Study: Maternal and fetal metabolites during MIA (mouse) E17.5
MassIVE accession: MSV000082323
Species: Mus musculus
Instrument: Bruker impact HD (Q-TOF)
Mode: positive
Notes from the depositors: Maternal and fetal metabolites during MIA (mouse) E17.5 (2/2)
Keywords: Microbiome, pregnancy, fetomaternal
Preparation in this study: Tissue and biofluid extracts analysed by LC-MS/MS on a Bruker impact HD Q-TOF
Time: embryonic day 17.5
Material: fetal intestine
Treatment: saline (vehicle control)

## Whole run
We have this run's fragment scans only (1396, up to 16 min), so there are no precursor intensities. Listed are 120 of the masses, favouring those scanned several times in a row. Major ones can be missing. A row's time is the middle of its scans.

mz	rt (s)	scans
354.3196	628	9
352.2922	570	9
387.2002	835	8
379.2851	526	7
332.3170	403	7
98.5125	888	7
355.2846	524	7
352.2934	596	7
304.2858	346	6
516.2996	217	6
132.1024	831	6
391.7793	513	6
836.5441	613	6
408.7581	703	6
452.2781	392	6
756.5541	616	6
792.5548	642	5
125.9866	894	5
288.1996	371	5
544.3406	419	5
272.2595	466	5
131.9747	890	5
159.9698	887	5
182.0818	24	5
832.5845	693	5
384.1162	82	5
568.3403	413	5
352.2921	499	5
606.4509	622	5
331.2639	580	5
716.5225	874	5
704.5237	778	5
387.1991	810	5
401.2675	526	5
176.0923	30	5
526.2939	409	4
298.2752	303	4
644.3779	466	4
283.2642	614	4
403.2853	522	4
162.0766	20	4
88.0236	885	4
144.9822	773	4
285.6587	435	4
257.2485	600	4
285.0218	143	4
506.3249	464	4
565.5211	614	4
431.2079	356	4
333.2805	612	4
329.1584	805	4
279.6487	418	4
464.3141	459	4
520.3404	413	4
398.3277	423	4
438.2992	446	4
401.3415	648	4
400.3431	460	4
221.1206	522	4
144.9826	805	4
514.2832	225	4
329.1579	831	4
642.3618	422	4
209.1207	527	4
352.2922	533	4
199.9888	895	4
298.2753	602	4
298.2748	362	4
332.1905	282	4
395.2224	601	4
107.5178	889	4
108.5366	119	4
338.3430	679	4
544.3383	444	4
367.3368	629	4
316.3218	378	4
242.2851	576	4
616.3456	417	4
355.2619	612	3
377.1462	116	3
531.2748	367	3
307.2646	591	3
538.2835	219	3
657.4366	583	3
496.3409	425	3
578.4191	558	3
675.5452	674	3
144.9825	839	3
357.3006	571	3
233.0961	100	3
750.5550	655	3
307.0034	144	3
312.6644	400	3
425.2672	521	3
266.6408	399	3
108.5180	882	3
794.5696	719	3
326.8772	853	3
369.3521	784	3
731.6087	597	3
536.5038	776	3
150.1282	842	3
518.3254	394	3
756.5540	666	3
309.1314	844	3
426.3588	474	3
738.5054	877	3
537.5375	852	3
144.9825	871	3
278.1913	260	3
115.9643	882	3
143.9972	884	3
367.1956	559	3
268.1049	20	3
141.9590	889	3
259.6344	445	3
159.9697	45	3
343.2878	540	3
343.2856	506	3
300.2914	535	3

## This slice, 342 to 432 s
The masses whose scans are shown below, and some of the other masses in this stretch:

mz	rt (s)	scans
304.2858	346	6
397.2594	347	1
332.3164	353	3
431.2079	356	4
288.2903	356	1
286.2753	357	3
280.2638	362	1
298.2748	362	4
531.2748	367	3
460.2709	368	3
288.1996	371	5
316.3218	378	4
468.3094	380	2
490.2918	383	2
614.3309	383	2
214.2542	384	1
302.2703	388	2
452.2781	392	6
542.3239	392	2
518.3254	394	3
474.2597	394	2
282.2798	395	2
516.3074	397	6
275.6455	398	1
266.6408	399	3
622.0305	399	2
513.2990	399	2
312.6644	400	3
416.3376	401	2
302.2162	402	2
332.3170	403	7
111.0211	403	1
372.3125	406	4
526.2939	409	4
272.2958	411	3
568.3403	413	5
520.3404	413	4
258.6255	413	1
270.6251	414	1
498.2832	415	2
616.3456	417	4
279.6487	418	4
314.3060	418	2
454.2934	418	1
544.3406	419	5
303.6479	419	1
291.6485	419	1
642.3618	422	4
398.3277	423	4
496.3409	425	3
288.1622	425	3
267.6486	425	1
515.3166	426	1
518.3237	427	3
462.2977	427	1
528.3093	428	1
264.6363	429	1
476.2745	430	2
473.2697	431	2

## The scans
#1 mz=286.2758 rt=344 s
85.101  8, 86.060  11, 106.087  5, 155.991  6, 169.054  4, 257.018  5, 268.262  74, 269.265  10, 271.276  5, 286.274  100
Best ion formula, uncertain: C17H36NO2+.

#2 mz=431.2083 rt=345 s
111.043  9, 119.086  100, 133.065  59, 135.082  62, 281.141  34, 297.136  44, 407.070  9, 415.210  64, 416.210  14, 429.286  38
Best ion formula, uncertain: C24H31O7+. A better scan would help confirm this.
Peak formulas, by exact mass: 119.086 C9H11+; 133.065 C9H9O+; 135.082 C9H11O+

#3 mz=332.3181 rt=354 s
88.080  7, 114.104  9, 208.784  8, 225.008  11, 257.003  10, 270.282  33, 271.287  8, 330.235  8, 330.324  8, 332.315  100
Best ion formula, uncertain: C19H42NO3+. A better scan would help confirm this.

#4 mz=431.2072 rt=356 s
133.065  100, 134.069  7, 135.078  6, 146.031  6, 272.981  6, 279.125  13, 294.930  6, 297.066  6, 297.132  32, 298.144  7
Best ion formula, uncertain: C24H31O7+.
Peak formulas, by exact mass: 133.065 C9H9O+

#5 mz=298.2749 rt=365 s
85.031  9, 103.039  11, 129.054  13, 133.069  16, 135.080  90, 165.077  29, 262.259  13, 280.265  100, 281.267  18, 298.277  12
Composition C18H36NO2+; not identified further.
Peak formulas, by exact mass: 135.080 C9H11O+; 280.265 C18H34NO+ loss of H2O; 298.277 C18H36NO2+ (precursor)

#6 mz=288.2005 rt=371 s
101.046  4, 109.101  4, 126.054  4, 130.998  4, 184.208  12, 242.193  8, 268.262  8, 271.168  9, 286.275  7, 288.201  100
Best ion formula, uncertain: C15H30NO2S+. A better scan would help confirm this.

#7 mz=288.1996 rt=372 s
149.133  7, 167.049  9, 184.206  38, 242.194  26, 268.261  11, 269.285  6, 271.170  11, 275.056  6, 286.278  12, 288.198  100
[M+H]+ of C15H29NO2S; a weak lead is 2-undecyl-1,3-thiazolidine-4-carboxylic Acid, CCCCCCCCCCCC1NC(C(=O)O)CS1 or something close to it.

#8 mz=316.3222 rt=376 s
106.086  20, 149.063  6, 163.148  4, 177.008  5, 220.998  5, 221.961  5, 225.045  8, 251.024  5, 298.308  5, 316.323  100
Best ion formula, uncertain: C19H42NO2+.

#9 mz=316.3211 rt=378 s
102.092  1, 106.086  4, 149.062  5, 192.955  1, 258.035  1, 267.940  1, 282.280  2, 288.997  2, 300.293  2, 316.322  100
Best ion formula, uncertain: C19H42NO2+.

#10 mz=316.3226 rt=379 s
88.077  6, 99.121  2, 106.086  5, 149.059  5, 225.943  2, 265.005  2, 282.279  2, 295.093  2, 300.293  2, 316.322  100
Composition C19H42NO2+; not identified further. A better scan would help confirm this.

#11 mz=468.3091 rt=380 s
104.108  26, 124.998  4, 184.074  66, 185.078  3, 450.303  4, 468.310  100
LPC 14:0, C22H46NO7P, [M+H]+; lysophosphatidylcholine by its class-specific fragments.
Peak formulas, by exact mass: 104.108 C5H14NO+; 184.074 C5H15NO4P+; 468.310 C22H47NO7P+ (precursor)

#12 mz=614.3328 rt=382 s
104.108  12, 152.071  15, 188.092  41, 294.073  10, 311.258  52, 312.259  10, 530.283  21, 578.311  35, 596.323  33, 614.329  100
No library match. No formula scored well. Precursor loses H2O to 596.323, 2 H2O to 578.311. Small ions: 152.071 C8H10NO2+, 104.108 C5H14NO+. Commonly read as 104.108 (choline), though other structures fit.

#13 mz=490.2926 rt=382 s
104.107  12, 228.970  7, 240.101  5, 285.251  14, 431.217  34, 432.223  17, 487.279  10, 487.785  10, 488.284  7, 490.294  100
Elutes with scan 11, and together they fit one molecule, C22H46NO7P, as [M+H]+ there and [M+Na]+ here. Likely the lipid LPC 14:0 (C22H46NO7P, [M+Na]+).

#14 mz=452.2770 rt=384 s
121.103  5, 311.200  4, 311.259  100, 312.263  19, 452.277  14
Fragments are those of a lysophosphatidylethanolamine. Mass fits LPE 16:1, C21H42NO7P, as [M+H]+.
Peak formulas, by exact mass: 311.200 C14H32O5P+; 311.259 C19H35O3+; 452.277 C21H43NO7P+ (precursor)

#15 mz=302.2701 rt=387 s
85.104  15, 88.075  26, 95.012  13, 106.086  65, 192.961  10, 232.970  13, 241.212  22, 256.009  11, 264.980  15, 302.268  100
Likely formula C17H35NO3 ([M+H]+, ion C17H36NO3+).

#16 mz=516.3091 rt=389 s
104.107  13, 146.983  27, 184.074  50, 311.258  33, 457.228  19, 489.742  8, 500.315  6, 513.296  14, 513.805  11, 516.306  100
Likely the lipid LPC 18:4 (C26H46NO7P, [M+H]+).
Peak formulas, by exact mass: 104.107 C5H14NO+; 184.074 C5H15NO4P+; 311.258 C19H35O3+; 516.306 C26H47NO7P+ (precursor)

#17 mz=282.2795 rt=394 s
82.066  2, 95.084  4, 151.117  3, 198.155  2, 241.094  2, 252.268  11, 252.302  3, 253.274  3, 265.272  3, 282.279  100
Likely formula C18H35NO ([M+H]+, ion C18H36NO+).

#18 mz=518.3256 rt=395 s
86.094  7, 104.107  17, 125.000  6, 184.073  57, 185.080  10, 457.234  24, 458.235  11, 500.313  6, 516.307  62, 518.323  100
Composition C26H49NO7P+; not identified further.

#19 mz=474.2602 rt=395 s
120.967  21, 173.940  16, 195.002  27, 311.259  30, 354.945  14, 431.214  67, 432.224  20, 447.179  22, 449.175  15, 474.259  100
Comes out with scan 14, and together they fit one molecule, C21H42NO7P, as [M+H]+ there and [M+Na]+ here. So this ion is probably C21H42NNaO7P+.

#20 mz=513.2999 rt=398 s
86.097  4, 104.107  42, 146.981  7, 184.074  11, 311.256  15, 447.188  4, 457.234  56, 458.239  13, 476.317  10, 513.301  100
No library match. No formula scored well. Small ions: 104.107 C5H14NO+, 86.097 C5H12N+. Commonly read as 104.107 (choline), though other structures fit.

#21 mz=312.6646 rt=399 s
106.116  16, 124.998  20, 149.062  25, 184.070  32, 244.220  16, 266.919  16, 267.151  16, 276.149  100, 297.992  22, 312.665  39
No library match. No formula scored well.

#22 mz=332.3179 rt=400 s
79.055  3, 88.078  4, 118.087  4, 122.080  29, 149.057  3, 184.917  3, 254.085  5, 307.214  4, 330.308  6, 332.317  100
Best ion formula, uncertain: C19H42NO3+. A better scan would help confirm this.

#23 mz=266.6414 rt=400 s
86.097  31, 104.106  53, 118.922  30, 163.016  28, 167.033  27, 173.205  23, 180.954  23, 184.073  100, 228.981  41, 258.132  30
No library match. No formula scored well.

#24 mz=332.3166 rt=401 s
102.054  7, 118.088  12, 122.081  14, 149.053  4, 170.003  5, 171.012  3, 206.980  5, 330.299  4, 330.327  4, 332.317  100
Best ion formula, uncertain: C19H42NO3+. A better scan would help confirm this.

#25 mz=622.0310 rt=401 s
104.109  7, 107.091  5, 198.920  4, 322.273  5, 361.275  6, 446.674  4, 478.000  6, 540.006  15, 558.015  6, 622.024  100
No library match. No formula scored well. Precursor loses CH2O2 + H2O to 558.015.

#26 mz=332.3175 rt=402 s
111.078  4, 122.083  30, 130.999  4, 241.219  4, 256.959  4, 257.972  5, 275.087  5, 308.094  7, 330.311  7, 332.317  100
Best ion formula, uncertain: C19H42NO3+. A better scan would help confirm this.

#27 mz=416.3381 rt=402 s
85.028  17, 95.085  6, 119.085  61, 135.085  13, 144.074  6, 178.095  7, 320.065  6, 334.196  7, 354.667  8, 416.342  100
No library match. No formula scored well. Small ions: 95.085 C7H11+, 85.028 C4H5O2+.

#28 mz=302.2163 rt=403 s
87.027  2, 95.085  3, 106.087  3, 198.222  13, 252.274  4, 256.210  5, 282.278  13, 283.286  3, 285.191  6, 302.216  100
Best ion formula, uncertain: C16H32NO2S+.

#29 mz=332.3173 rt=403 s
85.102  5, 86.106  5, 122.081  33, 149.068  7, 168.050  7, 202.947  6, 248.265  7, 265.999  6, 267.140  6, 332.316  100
Best ion formula, uncertain: C19H42NO3+. A better scan would help confirm this.

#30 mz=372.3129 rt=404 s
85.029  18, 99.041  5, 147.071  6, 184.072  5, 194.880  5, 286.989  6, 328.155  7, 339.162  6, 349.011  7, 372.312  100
Composition C21H42NO4+; not identified further. A better scan would help confirm this.

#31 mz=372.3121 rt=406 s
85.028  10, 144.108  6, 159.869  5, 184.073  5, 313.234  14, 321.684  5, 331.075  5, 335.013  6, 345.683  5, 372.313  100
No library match. No formula scored well. Small ions: 85.028 C4H5O2+.

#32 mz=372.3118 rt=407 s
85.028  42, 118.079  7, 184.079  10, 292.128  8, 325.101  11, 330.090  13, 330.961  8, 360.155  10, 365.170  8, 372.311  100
Best ion formula, uncertain: C21H42NO4+.

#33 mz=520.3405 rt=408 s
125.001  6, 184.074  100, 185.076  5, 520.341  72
Likely formula C26H50NO7P ([M+H]+, ion C26H51NO7P+).
Peak formulas, by exact mass: 125.001 C2H6O4P+; 184.074 C5H15NO4P+; 520.341 C26H51NO7P+ (precursor)

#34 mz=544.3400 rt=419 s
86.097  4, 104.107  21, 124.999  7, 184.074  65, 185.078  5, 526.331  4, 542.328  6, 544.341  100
Likely the lipid LPC 20:4 (C28H50NO7P, [M+H]+).
Peak formulas, by exact mass: 86.097 C5H12N+; 104.107 C5H14NO+; 124.999 C2H6O4P+; 184.074 C5H15NO4P+; 526.331 C28H49NO6P+ loss of H2O; 544.341 C28H51NO7P+ (precursor)

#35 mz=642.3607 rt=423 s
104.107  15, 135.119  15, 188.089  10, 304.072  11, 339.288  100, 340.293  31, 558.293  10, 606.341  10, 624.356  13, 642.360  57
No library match. No formula scored well. Precursor loses 2 H2O to 606.341. Small ions: 104.107 C5H14NO+.

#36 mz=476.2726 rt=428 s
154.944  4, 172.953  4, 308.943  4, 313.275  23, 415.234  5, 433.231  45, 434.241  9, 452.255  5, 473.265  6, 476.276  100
Likely the lipid LPE 16:0 (C21H44NO7P, [M+Na]+).
Peak formulas, by exact mass: 313.275 C19H37O3+; 433.231 C19H39NaO7P+ loss of C2H5N; 476.276 C21H44NNaO7P+ (precursor)

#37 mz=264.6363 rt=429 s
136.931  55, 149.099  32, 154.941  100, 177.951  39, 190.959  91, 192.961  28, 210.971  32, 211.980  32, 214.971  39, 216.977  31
Likely inorganic or metal-containing ion.

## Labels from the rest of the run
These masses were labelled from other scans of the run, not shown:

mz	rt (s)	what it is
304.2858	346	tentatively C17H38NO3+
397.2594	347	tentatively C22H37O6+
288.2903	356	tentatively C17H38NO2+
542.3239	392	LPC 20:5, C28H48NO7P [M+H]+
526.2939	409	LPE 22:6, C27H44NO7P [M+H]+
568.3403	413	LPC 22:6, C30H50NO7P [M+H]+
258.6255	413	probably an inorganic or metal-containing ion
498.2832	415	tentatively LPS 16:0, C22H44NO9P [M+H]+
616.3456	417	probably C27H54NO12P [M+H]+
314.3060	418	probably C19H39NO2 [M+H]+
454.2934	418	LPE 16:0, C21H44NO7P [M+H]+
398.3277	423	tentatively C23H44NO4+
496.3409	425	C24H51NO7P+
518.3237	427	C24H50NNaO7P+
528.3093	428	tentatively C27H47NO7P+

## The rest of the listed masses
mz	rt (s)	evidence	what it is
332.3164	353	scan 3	tentatively C19H42NO3+
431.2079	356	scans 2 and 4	tentatively C24H31O7+
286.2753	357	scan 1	tentatively C17H36NO2+
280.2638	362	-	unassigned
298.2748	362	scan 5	C18H36NO2+
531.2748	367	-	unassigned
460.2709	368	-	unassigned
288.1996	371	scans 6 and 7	tentatively 2-undecyl-1,3-thiazolidine-4-carboxylic Acid or an isomer, C15H29NO2S [M+H]+
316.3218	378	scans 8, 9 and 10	tentatively C19H42NO2+
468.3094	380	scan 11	LPC 14:0, C22H46NO7P [M+H]+
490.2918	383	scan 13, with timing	probably [M+Na]+ of the molecule that gives 468.3094 (LPC 14:0)
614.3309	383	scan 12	unassigned
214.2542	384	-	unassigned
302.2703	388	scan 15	probably C17H35NO3 [M+H]+
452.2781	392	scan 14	LPE 16:1, C21H42NO7P [M+H]+
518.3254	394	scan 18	probably C26H49NO7P+
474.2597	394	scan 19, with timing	probably [M+Na]+ of the molecule that gives 452.2781 (LPE 16:1)
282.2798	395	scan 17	probably C18H35NO [M+H]+
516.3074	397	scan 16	likely LPC 18:4, C26H46NO7P [M+H]+
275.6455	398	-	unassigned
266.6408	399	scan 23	unassigned
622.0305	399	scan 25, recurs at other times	unassigned (perhaps background, or a peak's tail)
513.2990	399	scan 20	unassigned
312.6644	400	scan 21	unassigned
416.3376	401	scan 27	unassigned
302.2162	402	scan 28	tentatively C16H32NO2S+
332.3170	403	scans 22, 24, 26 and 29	tentatively C19H42NO3+
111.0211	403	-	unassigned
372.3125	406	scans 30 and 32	probably C21H42NO4+
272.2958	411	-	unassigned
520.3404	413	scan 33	probably C26H50NO7P [M+H]+
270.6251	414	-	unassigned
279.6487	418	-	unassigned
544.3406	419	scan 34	likely LPC 20:4, C28H50NO7P [M+H]+
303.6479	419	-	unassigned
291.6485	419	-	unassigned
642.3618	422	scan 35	unassigned
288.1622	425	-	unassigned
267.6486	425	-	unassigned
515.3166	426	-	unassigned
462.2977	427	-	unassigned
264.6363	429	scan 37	probably an inorganic or metal-containing ion
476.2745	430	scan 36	likely LPE 16:0, C21H44NO7P [M+Na]+
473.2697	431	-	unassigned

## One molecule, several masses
- At 380 s, 2 masses probably come from one molecule, LPC 14:0 (C22H46NO7P): 468.3094 [M+H]+ and 490.2918 [M+Na]+.
- At 392 s, 2 masses probably come from one molecule, LPE 16:1 (C21H42NO7P): 452.2781 [M+H]+ and 474.2597 [M+Na]+.